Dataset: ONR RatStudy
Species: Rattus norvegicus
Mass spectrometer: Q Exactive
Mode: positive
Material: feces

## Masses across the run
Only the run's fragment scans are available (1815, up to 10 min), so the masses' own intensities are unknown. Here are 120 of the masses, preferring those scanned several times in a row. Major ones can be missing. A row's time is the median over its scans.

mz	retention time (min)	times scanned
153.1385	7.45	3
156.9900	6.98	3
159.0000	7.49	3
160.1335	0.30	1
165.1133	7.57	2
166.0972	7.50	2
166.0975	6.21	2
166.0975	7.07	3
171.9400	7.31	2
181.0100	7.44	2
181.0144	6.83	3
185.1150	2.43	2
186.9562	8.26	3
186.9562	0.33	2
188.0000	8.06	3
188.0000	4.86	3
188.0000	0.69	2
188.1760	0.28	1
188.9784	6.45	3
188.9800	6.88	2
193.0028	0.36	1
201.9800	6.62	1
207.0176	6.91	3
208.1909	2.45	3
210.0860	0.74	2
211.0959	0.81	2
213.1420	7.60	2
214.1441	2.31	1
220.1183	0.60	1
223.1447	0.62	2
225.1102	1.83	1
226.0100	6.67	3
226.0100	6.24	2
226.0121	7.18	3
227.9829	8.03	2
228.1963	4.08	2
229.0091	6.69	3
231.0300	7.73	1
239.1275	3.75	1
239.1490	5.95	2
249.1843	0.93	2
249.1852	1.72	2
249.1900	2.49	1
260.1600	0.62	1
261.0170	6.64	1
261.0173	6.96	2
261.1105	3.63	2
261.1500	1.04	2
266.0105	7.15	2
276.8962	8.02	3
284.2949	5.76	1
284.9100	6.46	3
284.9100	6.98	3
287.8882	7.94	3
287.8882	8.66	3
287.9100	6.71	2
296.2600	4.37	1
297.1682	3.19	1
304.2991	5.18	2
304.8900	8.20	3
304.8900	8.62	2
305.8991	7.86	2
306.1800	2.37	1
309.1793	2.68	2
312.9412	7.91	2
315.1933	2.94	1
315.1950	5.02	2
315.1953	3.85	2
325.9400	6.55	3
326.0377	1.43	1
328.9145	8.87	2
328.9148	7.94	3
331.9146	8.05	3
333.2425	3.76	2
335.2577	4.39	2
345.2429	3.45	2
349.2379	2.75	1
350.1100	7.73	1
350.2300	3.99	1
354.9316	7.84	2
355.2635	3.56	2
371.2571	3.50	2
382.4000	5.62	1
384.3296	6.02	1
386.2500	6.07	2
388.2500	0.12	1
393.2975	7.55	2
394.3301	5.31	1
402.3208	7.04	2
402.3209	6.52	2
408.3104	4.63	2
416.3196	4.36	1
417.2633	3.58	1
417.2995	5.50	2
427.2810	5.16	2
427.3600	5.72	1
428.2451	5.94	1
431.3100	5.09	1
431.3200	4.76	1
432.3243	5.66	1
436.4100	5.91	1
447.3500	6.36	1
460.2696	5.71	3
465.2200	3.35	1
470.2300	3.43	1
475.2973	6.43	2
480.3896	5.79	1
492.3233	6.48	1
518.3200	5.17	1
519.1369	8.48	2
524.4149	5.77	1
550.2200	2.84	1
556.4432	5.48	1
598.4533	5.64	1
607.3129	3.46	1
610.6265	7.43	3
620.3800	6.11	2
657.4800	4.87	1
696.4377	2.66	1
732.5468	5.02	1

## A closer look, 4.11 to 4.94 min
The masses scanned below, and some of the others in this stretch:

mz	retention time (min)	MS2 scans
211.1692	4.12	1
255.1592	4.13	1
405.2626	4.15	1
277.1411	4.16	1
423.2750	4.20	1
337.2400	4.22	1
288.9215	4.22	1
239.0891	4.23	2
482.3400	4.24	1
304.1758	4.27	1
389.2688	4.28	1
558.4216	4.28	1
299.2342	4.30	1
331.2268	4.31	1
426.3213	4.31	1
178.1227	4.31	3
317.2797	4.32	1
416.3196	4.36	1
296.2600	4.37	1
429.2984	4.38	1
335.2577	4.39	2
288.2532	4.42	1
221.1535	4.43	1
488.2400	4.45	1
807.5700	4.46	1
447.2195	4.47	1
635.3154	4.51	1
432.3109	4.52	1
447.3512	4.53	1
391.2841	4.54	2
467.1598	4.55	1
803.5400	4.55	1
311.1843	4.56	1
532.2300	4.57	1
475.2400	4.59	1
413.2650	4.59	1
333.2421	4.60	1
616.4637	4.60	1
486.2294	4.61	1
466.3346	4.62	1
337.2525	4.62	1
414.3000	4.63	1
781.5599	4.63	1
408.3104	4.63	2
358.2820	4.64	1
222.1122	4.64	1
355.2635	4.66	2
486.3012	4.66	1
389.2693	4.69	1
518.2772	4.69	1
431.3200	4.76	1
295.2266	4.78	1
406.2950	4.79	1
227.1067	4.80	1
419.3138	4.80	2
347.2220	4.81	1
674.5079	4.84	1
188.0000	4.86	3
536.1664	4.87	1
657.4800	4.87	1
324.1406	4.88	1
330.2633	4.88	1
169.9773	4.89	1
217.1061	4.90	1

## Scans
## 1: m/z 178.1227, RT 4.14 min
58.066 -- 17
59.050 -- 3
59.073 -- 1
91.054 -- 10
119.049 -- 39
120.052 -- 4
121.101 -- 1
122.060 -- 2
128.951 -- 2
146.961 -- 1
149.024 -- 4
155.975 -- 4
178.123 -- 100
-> Composition C11H16NO+; not identified further. Estimated probability 1.00.
Structure candidates for C11H16NO [M]+, most likely first:
(3-formylphenyl)methyl-trimethylazanium, C[N+](C)(C)Cc1cccc(C=O)c1, p=15%
(2-formylphenyl)methyl-trimethylazanium, C[N+](C)(C)Cc1ccccc1C=O, p=15%
trimethyl(phenacyl)azanium, C[N+](C)(C)CC(=O)c1ccccc1, p=15%
(4-formylphenyl)methyl-trimethylazanium, C[N+](C)(C)Cc1ccc(C=O)cc1, p=4%
something else, p=51%
Fragment ions:
m/z 178.123 C11H16NO+ precursor
m/z 122.060 C7H8NO+ (C4H8 lost)
m/z 119.049 C8H7O+ (C3H9N lost)
m/z 91.054 C7H7+ (C4H9NO lost)
m/z 59.050 C3H7O+
m/z 58.066 C3H8N+

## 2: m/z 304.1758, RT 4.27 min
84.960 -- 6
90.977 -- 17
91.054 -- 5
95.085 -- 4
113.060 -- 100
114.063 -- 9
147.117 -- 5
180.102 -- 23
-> Likely formula C14H22O6 ([M+NH4]+, ion C14H26NO6+). Estimated probability 0.94. Class: Carboxylic acids and derivatives.
Structure candidates for C14H22O6 [M+NH4]+, most likely first:
C=C(C)C(=O)OCCOCCOCCOC(=O)C(=C)C, p=51%
C=C(C)C(=O)OC(C)OC(C)OC(C)OC(=O)C(=C)C, p=3%
something else, p=46%
Fragment ions:
m/z 147.117 C11H15+
m/z 113.060 C6H9O2+
m/z 95.085 C7H11+
m/z 91.054 C7H7+

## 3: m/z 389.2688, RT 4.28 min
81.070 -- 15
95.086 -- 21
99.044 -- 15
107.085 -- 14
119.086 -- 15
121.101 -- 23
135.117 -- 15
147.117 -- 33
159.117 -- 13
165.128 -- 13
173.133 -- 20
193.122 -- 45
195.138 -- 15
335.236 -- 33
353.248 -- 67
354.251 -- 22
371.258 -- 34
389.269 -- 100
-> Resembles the [M+H-H2O]+ spectrum of ChenoDeoxyCholic acid (CC(CCC(=O)O)C1CCC2C3C(O)CC4CC(O)CCC4(C)C3CCC12C, m/z 375.2894); the precursor differs by +O -H2. 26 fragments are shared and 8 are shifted. Ion formula C24H37O4+. Treat the relationship as a lead only.
Fragment ions:
m/z 389.269 C24H37O4+ precursor
m/z 371.258 C24H35O3+ (H2O lost)
m/z 353.248 C24H33O2+ (2 H2O lost)
m/z 335.236 C24H31O+ (3 H2O lost)
m/z 195.138 C12H19O2+
m/z 193.122 C12H17O2+
m/z 173.133 C13H17+
m/z 165.128 C11H17O+
m/z 159.117 C12H15+
m/z 147.117 C11H15+
m/z 135.117 C10H15+
m/z 121.101 C9H13+
m/z 119.086 C9H11+
m/z 107.085 C8H11+
m/z 99.044 C5H7O2+
m/z 95.086 C7H11+
m/z 81.070 C6H9+

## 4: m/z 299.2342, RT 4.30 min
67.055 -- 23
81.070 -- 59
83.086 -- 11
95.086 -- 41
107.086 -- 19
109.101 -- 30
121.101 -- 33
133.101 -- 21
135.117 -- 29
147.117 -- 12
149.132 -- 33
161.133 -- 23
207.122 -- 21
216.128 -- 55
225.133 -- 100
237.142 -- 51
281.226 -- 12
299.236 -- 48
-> Tentative composition C21H31O+. Estimated probability 0.73.
Fragment ions:
m/z 299.236 C21H31O+ precursor
m/z 281.226 C21H29+ (H2O lost)
m/z 161.133 C12H17+
m/z 149.132 C11H17+
m/z 147.117 C11H15+
m/z 135.117 C10H15+
m/z 133.101 C10H13+
m/z 121.101 C9H13+
m/z 109.101 C8H13+
m/z 107.086 C8H11+
m/z 95.086 C7H11+
m/z 83.086 C6H11+
m/z 81.070 C6H9+
m/z 67.055 C5H7+

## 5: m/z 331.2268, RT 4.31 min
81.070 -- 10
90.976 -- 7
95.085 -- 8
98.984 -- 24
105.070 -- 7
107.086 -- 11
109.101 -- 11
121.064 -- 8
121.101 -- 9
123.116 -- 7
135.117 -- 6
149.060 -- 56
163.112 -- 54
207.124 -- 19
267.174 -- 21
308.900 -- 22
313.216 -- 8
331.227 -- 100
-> Likely formula C21H30O3 ([M+H]+, ion C21H31O3+). Estimated probability 0.82.
Structure candidates for C21H30O3 [M+H]+, most likely first:
Jasmolin I, CCC=CCC1=C(C)C(OC(=O)C2C(C=C(C)C)C2(C)C)CC1=O, p=7%
CCOC(=O)C1=C2C(=O)C3(C)CC(C)=CC3CC(C)C2CCC1C, p=4%
something else, p=89%
Fragment ions:
m/z 331.227 C21H31O3+ precursor
m/z 313.216 C21H29O2+ (H2O lost)
m/z 267.174 C19H23O+
m/z 163.112 C11H15O+
m/z 149.060 C9H9O2+
m/z 135.117 C10H15+
m/z 123.116 C9H15+
m/z 121.101 C9H13+
m/z 121.064 C8H9O+
m/z 109.101 C8H13+
m/z 107.086 C8H11+
m/z 105.070 C8H9+
m/z 95.085 C7H11+
m/z 81.070 C6H9+

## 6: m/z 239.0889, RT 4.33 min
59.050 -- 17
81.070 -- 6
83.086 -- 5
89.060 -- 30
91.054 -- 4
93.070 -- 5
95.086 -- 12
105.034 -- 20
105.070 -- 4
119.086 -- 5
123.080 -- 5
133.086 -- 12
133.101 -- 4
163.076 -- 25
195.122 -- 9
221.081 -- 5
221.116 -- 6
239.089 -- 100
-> Composition C10H16NaO5+; not identified further. Another ion of the same compound would help confirm this. Estimated probability 0.94.
Fragment ions:
m/z 239.089 C10H16NaO5+ precursor
m/z 163.076 C10H11O2+
m/z 133.086 C6H13O3+
m/z 123.080 C8H11O+
m/z 119.086 C9H11+
m/z 105.070 C8H9+
m/z 105.034 C7H5O+
m/z 95.086 C7H11+
m/z 93.070 C7H9+
m/z 91.054 C7H7+
m/z 89.060 C4H9O2+
m/z 83.086 C6H11+
m/z 81.070 C6H9+
m/z 59.050 C3H7O+

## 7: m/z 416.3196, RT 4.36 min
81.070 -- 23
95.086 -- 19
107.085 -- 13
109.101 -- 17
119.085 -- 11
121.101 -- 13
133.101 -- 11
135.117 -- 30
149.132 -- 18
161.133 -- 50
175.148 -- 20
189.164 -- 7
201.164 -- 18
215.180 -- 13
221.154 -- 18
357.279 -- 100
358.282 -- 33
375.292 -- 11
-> Composition C26H42NO3+; not identified further. Estimated probability 0.96. Class: Steroids and steroid derivatives.
Fragment ions:
m/z 357.279 C24H37O2+ (C2H5NO lost)
m/z 221.154 C14H21O2+
m/z 215.180 C16H23+
m/z 201.164 C15H21+
m/z 189.164 C14H21+
m/z 175.148 C13H19+
m/z 161.133 C12H17+
m/z 149.132 C11H17+
m/z 135.117 C10H15+
m/z 133.101 C10H13+
m/z 121.101 C9H13+
m/z 119.085 C9H11+
m/z 109.101 C8H13+
m/z 107.085 C8H11+
m/z 95.086 C7H11+
m/z 81.070 C6H9+

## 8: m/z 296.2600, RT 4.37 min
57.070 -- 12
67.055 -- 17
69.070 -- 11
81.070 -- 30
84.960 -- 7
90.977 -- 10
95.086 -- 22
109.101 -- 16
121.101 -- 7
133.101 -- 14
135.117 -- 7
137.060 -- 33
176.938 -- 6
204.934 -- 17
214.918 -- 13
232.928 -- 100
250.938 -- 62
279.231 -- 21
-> By mass alone: 135.117 C10H15+, 121.101 C9H13+, 109.101 C8H13+, 95.086 C7H11+, 81.070 C6H9+, 69.070 C5H9+, 67.055 C5H7+, 57.070 C4H9+. No confident formula. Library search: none.

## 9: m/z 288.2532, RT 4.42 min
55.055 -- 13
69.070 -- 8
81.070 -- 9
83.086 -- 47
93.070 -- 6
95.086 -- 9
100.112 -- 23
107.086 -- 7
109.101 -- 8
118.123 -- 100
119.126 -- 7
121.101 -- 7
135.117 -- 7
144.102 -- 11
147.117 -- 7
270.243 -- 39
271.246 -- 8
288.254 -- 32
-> Likely formula C16H33NO3 ([M+H]+, ion C16H34NO3+). Estimated probability 0.96.
Fragment ions:
m/z 288.254 C16H34NO3+ precursor
m/z 270.243 C16H32NO2+ (H2O lost)
m/z 147.117 C11H15+
m/z 144.102 C7H14NO2+
m/z 135.117 C10H15+
m/z 121.101 C9H13+
m/z 118.123 C6H16NO+
m/z 109.101 C8H13+
m/z 107.086 C8H11+
m/z 100.112 C6H14N+
m/z 95.086 C7H11+
m/z 93.070 C7H9+
m/z 83.086 C6H11+
m/z 81.070 C6H9+
m/z 69.070 C5H9+
m/z 55.055 C4H7+

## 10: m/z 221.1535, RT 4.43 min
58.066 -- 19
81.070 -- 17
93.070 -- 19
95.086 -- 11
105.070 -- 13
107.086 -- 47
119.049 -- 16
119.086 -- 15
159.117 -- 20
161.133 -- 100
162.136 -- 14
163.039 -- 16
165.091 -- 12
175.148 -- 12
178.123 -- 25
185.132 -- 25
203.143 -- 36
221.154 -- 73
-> Likely formula C14H20O2 ([M+H]+, ion C14H21O2+). Estimated probability 0.84.
Fragment ions:
m/z 221.154 C14H21O2+ precursor
m/z 203.143 C14H19O+ (H2O lost)
m/z 185.132 C14H17+ (2 H2O lost)
m/z 175.148 C13H19+ (CH2O2 lost)
m/z 165.091 C10H13O2+ (C4H8 lost)
m/z 161.133 C12H17+ (C2H4O2 lost)
m/z 159.117 C12H15+ (C2H6O2 lost)
m/z 119.086 C9H11+
m/z 119.049 C8H7O+
m/z 107.086 C8H11+
m/z 105.070 C8H9+
m/z 95.086 C7H11+
m/z 93.070 C7H9+
m/z 81.070 C6H9+

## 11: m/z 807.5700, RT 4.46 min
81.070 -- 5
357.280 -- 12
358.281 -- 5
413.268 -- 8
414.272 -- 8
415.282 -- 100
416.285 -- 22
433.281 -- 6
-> Composition C48H80NaO8+; not identified further. Estimated probability 1.00. Class: Steroids and steroid derivatives.
Fragment ions:
m/z 433.281 C22H41O8+
m/z 357.280 C24H37O2+
m/z 81.070 C6H9+

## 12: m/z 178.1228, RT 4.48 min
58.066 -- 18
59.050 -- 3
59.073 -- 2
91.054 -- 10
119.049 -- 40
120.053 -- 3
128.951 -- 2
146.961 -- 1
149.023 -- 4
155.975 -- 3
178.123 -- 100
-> Composition C11H16NO+; not identified further. Estimated probability 1.00.
Structure candidates for C11H16NO [M]+, most likely first:
(3-formylphenyl)methyl-trimethylazanium, C[N+](C)(C)Cc1cccc(C=O)c1, p=31%
(2-formylphenyl)methyl-trimethylazanium, C[N+](C)(C)Cc1ccccc1C=O, p=27%
trimethyl(phenacyl)azanium, C[N+](C)(C)CC(=O)c1ccccc1, p=16%
(4-formylphenyl)methyl-trimethylazanium, C[N+](C)(C)Cc1ccc(C=O)cc1, p=4%
something else, p=22%
Fragment ions:
m/z 178.123 C11H16NO+ precursor
m/z 119.049 C8H7O+ (C3H9N lost)
m/z 91.054 C7H7+ (C4H9NO lost)
m/z 59.050 C3H7O+
m/z 58.066 C3H8N+

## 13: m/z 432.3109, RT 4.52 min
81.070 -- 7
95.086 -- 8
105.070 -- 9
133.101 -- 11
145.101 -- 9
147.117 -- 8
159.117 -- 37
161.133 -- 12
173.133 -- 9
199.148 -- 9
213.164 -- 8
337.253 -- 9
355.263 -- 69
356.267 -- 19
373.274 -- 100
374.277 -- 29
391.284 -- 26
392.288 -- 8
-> Composition C26H42NO4+; not identified further. Another ion of the same compound would help confirm this. Estimated probability 0.93.
Fragment ions:
m/z 391.284 C24H39O4+ (C2H3N lost)
m/z 373.274 C24H37O3+ (C2H5NO lost)
m/z 355.263 C24H35O2+ (C2H7NO2 lost)
m/z 337.253 C24H33O+
m/z 213.164 C16H21+
m/z 199.148 C15H19+
m/z 173.133 C13H17+
m/z 161.133 C12H17+
m/z 159.117 C12H15+
m/z 147.117 C11H15+
m/z 145.101 C11H13+
m/z 133.101 C10H13+
m/z 105.070 C8H9+
m/z 95.086 C7H11+
m/z 81.070 C6H9+

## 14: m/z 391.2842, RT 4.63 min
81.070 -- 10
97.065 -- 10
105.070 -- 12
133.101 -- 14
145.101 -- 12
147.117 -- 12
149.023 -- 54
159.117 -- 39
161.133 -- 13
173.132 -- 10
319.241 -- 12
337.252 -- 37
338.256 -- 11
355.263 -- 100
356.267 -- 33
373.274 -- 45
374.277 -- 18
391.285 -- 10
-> Composition C24H39O4+; not identified further. Estimated probability 1.00. Class: Steroids and steroid derivatives.
Fragment ions:
m/z 391.285 C24H39O4+ precursor
m/z 373.274 C24H37O3+ (H2O lost)
m/z 355.263 C24H35O2+ (2 H2O lost)
m/z 337.252 C24H33O+ (3 H2O lost)
m/z 319.241 C24H31+
m/z 173.132 C13H17+
m/z 161.133 C12H17+
m/z 159.117 C12H15+
m/z 149.023 C8H5O3+
m/z 147.117 C11H15+
m/z 145.101 C11H13+
m/z 133.101 C10H13+
m/z 105.070 C8H9+
m/z 97.065 C6H9O+
m/z 81.070 C6H9+

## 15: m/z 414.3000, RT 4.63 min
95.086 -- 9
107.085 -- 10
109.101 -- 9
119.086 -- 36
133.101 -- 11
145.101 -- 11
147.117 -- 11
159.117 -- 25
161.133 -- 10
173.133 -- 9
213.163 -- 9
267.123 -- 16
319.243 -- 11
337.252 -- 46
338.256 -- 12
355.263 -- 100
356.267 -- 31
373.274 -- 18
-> Tentatively Glycoursodeoxycholic acid, CC(CCC(=O)NCC(=O)O)C1CCC2C3C(O)CC4CC(O)CCC4(C)C3CCC12C or a related isomer (C26H43NO5, [M+H-2H2O]+). Estimated probability 0.63. Class: Steroids and steroid derivatives. This scan alone may not settle the call.
Structure candidates, most likely first:
Glycoursodeoxycholic acid, CC(CCC(=O)NCC(=O)O)C1CCC2C3C(O)CC4CC(O)CCC4(C)C3CCC12C as [M+H-2H2O]+, p=18%
Glycohyodeoxycholic acid, CC(CCC(=O)NCC(=O)O)C1CCC2C3CC(O)C4CC(O)CCC4(C)C3CCC12C as [M+H-2H2O]+, p=8%
CC(CCC(=O)O)C1CCC2C3C(O)CC4CC(OC(=O)CN)CCC4(C)C3CCC12C as [M+H-2H2O]+, p=6%
CC(CCC(=O)NCC(=O)O)C1CCC2C3CC=C4CC(O)CCC4(C)C3CCC12C as [M+H-H2O]+, p=4%
something else, p=64%
Fragment ions:
m/z 373.274 C24H37O3+ (C2H3N lost)
m/z 355.263 C24H35O2+ (C2H5NO lost)
m/z 337.252 C24H33O+ (C2H7NO2 lost)
m/z 319.243 C24H31+
m/z 213.163 C16H21+
m/z 173.133 C13H17+
m/z 161.133 C12H17+
m/z 159.117 C12H15+
m/z 147.117 C11H15+
m/z 145.101 C11H13+
m/z 133.101 C10H13+
m/z 119.086 C9H11+
m/z 109.101 C8H13+
m/z 107.085 C8H11+
m/z 95.086 C7H11+

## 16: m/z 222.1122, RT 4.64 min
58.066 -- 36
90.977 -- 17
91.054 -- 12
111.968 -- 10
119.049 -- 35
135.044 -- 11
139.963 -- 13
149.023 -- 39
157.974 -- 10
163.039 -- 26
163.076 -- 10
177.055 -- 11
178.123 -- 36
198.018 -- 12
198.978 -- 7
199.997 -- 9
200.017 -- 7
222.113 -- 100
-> Composition C12H16NO3+; not identified further. Estimated probability 1.00.
Structure candidates for C12H16NO3 [M]+, most likely first:
C[N+](C)(C)CC(=O)c1ccc(C(=O)O)cc1 (in silico), p=9%
C[N+](C)(C)C(C(=O)O)C(=O)c1ccccc1 (in silico), p=7%
something else, p=84%
Fragment ions:
m/z 222.113 C12H16NO3+ precursor
m/z 178.123 C11H16NO+ (CO2 lost)
m/z 177.055 C10H9O3+ (C2H7N lost)
m/z 163.076 C10H11O2+ (C2H5NO lost)
m/z 163.039 C9H7O3+ (C3H9N lost)
m/z 149.023 C8H5O3+ (C4H11N lost)
m/z 135.044 C8H7O2+ (C4H9NO lost)
m/z 119.049 C8H7O+
m/z 91.054 C7H7+
m/z 58.066 C3H8N+

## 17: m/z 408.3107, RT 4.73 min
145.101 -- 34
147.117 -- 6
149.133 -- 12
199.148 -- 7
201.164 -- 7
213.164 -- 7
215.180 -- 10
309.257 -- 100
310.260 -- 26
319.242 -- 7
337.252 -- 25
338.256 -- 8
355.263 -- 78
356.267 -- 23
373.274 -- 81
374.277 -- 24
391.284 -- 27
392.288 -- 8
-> [M+NH4]+ of C24H38O4. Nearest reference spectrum 12-Ketolithocholic acid, CC(CCC(=O)O)C1CCC2C3CCC4CC(O)CCC4(C)C3CC(=O)C12C; the fit is partial, so an isomer is as likely. Class: Lipids and lipid-like molecules / Steroids and steroid derivatives.
Fragment ions:
m/z 391.284 C24H39O4+ (NH3 lost)
m/z 373.274 C24H37O3+ (H2O + NH3 lost)
m/z 355.263 C24H35O2+ (2 H2O + NH3 lost)
m/z 337.252 C24H33O+
m/z 309.257 C23H33+
m/z 215.180 C16H23+
m/z 213.164 C16H21+
m/z 201.164 C15H21+
m/z 199.148 C15H19+
m/z 149.133 C11H17+
m/z 147.117 C11H15+
m/z 145.101 C11H13+

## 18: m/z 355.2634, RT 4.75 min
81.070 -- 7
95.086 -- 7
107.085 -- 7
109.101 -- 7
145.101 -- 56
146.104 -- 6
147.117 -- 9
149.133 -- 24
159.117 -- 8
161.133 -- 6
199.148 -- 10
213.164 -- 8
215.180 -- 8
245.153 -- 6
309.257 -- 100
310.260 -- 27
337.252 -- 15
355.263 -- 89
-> Comes out with scan 17, and the two masses fit one molecule, C24H38O4, as [M+NH4]+ there and [M+H-2H2O]+ here. The ion is then C24H35O2+.
Fragment ions:
m/z 355.263 C24H35O2+ precursor
m/z 337.252 C24H33O+ (H2O lost)
m/z 309.257 C23H33+ (CH2O2 lost)
m/z 245.153 C16H21O2+
m/z 215.180 C16H23+
m/z 213.164 C16H21+
m/z 199.148 C15H19+
m/z 161.133 C12H17+
m/z 159.117 C12H15+
m/z 149.133 C11H17+
m/z 147.117 C11H15+
m/z 145.101 C11H13+
m/z 109.101 C8H13+
m/z 107.085 C8H11+
m/z 95.086 C7H11+
m/z 81.070 C6H9+

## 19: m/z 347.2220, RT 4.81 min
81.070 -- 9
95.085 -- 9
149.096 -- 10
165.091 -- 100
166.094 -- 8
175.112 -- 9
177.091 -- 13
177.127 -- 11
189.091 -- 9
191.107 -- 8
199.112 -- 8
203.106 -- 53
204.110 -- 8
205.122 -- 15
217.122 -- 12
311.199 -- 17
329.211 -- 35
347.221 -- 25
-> Likely formula C21H30O4 ([M+H]+, ion C21H31O4+). Estimated probability 0.96.
Structure candidates for C21H30O4 [M+H]+, most likely first:
Cc1c(C)c2c(c(C)c1O)C=CC(C)(CCCC(C)CCC(=O)O)O2 (in silico), p=13%
something else, p=87%
Fragment ions:
m/z 347.221 C21H31O4+ precursor
m/z 329.211 C21H29O3+ (H2O lost)
m/z 311.199 C21H27O2+ (2 H2O lost)
m/z 217.122 C14H17O2+
m/z 205.122 C13H17O2+
m/z 203.106 C13H15O2+
m/z 199.112 C14H15O+
m/z 191.107 C12H15O2+
m/z 189.091 C12H13O2+
m/z 177.127 C12H17O+
m/z 177.091 C11H13O2+
m/z 175.112 C12H15O+
m/z 165.091 C10H13O2+
m/z 149.096 C10H13O+
m/z 95.085 C7H11+
m/z 81.070 C6H9+

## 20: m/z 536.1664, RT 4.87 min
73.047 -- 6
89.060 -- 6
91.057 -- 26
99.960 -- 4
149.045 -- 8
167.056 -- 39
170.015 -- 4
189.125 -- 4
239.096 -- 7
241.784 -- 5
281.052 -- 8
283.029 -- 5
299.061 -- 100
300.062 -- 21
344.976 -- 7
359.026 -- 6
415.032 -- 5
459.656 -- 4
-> Reads as siloxane background ion. Estimated probability 0.95.

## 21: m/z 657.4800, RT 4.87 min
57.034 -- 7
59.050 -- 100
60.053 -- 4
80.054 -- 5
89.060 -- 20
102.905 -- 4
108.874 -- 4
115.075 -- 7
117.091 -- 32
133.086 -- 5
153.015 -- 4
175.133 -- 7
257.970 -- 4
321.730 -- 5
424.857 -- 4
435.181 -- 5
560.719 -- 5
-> Likely PPG (11), CC(O)COC(C)COC(C)COC(C)COC(C)COC(C)COC(C)COC(C)COC(C)COC(C)COC(C)CO (C33H68O12, [M+H]+). Estimated probability 0.89. Class: Organooxygen compounds.
Structure candidates for C33H68O12 [M+H]+, most likely first:
PPG (11), CC(O)COC(C)COC(C)COC(C)COC(C)COC(C)COC(C)COC(C)COC(C)COC(C)COC(C)CO, p=89%
something else, p=11%
Fragment ions:
m/z 175.133 C9H19O3+
m/z 133.086 C6H13O3+
m/z 117.091 C6H13O2+
m/z 115.075 C6H11O2+
m/z 89.060 C4H9O2+ (piece *COC(C)CO)
m/z 59.050 C3H7O+
m/z 57.034 C3H5O+

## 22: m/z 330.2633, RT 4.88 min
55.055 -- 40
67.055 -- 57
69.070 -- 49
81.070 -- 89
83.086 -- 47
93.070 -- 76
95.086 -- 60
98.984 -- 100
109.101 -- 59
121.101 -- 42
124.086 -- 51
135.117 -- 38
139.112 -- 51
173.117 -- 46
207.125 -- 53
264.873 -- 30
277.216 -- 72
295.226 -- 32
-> Likely formula C18H32O4 ([M+NH4]+, ion C18H36NO4+). Estimated probability 0.92.
Fragment ions:
m/z 295.226 C18H31O3+ (H2O + NH3 lost)
m/z 277.216 C18H29O2+ (2 H2O + NH3 lost)
m/z 173.117 C9H17O3+
m/z 139.112 C9H15O+
m/z 135.117 C10H15+
m/z 121.101 C9H13+
m/z 109.101 C8H13+
m/z 95.086 C7H11+
m/z 93.070 C7H9+
m/z 83.086 C6H11+
m/z 81.070 C6H9+
m/z 69.070 C5H9+
m/z 67.055 C5H7+
m/z 55.055 C4H7+

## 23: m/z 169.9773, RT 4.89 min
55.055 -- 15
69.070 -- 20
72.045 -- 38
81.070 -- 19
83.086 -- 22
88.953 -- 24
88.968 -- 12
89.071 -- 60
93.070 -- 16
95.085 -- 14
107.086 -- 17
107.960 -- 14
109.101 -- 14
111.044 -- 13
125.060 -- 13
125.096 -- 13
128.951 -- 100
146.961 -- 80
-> No confident formula. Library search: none.

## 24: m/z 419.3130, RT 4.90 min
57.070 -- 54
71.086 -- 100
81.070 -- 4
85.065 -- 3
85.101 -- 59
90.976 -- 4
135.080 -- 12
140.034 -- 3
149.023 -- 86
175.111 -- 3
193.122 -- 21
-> Likely formula C26H42O4 ([M+H]+, ion C26H43O4+). Estimated probability 0.96. Class: Benzene and substituted derivatives.
Fragment ions:
m/z 193.122 C12H17O2+
m/z 149.023 C8H5O3+
m/z 135.080 C9H11O+
m/z 85.101 C6H13+
m/z 71.086 C5H11+
m/z 57.070 C4H9+

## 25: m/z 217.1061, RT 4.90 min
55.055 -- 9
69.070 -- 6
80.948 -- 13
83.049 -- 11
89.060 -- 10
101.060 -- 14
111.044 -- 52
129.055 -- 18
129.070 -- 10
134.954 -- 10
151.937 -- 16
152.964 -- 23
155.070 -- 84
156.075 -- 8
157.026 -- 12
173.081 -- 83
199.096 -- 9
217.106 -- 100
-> Tentatively Lactone G (AA-DEG), O=C1CCCCC(=O)OCCOCCO1 or a related isomer (C10H16O5, [M+H]+). Estimated probability 0.60.
Structure candidates for C10H16O5 [M+H]+, most likely first:
Lactone G (AA-DEG), O=C1CCCCC(=O)OCCOCCO1, p=48%
something else, p=52%
Fragment ions:
m/z 217.106 C10H17O5+ precursor
m/z 199.096 C10H15O4+ (H2O lost)
m/z 173.081 C8H13O4+ (C2H4O lost)
m/z 155.070 C8H11O3+ (C2H6O2 lost)
m/z 129.055 C6H9O3+ (C4H8O2 lost)
m/z 111.044 C6H7O2+
m/z 101.060 C5H9O2+
m/z 89.060 C4H9O2+
m/z 83.049 C5H7O+
m/z 69.070 C5H9+
m/z 55.055 C4H7+

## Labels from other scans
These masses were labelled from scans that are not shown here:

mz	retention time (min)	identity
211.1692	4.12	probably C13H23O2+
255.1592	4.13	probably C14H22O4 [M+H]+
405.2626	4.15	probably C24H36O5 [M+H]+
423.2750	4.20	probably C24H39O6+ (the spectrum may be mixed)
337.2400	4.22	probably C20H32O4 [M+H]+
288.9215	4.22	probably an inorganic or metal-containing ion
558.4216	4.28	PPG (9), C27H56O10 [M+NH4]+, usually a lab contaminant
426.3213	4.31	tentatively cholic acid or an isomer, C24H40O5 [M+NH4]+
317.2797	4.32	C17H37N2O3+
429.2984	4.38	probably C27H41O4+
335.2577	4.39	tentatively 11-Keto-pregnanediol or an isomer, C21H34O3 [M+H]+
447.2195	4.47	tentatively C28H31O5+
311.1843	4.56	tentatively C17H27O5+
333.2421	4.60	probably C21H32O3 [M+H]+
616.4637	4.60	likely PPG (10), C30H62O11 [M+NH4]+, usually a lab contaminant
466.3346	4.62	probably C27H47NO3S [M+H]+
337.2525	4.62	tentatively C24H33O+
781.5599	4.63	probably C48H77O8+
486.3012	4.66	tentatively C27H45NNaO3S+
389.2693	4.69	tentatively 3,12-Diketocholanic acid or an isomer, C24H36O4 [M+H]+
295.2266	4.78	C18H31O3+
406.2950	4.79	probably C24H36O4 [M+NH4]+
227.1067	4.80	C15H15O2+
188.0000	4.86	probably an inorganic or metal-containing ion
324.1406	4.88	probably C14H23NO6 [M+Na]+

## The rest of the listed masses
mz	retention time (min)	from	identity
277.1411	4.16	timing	probably [M+Na]+ of the molecule that gives 255.1592 (C14H22O4)
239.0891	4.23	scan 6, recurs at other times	probably C10H16NaO5+ (perhaps background, or a peak's tail)
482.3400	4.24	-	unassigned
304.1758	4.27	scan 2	probably C14H22O6 [M+NH4]+
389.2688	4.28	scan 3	C24H37O4+
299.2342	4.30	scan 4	tentatively C21H31O+
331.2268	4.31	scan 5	probably C21H30O3 [M+H]+
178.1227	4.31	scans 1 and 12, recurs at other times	C11H16NO+ (perhaps background, or a peak's tail)
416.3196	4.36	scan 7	C26H42NO3+
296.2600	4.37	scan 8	unassigned
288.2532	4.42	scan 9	probably C16H33NO3 [M+H]+
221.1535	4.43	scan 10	probably C14H20O2 [M+H]+
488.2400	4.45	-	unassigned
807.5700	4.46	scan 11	C48H80NaO8+
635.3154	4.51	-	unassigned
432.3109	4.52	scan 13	probably C26H42NO4+
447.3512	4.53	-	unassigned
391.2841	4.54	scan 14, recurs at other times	C24H39O4+ (perhaps background, or a peak's tail)
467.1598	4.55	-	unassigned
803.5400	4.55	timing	probably [2M+Na]+ of the molecule that gives 408.3104 (tentatively 12-Ketolithocholic acid or an isomer)
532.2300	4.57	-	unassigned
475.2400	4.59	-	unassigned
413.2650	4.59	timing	probably [M+Na]+ of the molecule that gives 408.3104 (tentatively 12-Ketolithocholic acid or an isomer)
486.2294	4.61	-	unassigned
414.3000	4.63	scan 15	tentatively Glycoursodeoxycholic acid or an isomer, C26H43NO5 [M+H-2H2O]+
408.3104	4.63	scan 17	tentatively 12-Ketolithocholic acid or an isomer, C24H38O4 [M+NH4]+
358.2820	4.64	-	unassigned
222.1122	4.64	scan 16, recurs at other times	C12H16NO3+ (perhaps background, or a peak's tail)
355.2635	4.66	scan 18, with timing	probably [M+H-2H2O]+ of the molecule that gives 408.3104 (tentatively 12-Ketolithocholic acid or an isomer)
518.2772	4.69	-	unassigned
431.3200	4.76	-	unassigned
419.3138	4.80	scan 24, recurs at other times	probably C26H42O4 [M+H]+ (perhaps background, or a peak's tail)
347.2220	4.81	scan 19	probably C21H30O4 [M+H]+
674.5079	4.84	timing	probably [M+NH4]+ of the molecule that gives 657.4800 (likely PPG (11)), usually a lab contaminant
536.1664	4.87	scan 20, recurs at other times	probably a siloxane background ion (perhaps background, or a peak's tail)
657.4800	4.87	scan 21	likely PPG (11), C33H68O12 [M+H]+, usually a lab contaminant
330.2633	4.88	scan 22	probably C18H32O4 [M+NH4]+
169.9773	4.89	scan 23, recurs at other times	unassigned (perhaps background, or a peak's tail)
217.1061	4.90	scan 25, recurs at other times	tentatively Lactone G (AA-DEG) or an isomer, C10H16O5 [M+H]+, usually a lab contaminant (perhaps background, or a peak's tail)

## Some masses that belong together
- At 4.13 min, 2 masses probably come from one molecule, C14H22O4: 255.1592 [M+H]+ and 277.1411 [M+Na]+.
- At 4.63 min, 4 masses probably come from one molecule, tentatively 12-Ketolithocholic acid or an isomer (C24H38O4): 408.3104 [M+NH4]+, 413.2650 [M+Na]+, 355.2635 [M+H-2H2O]+ and 803.5400 [2M+Na]+.
- At 4.87 min, 2 masses probably come from one molecule, likely PPG (11) (C33H68O12), usually a lab contaminant: 657.4800 [M+H]+ and 674.5079 [M+NH4]+.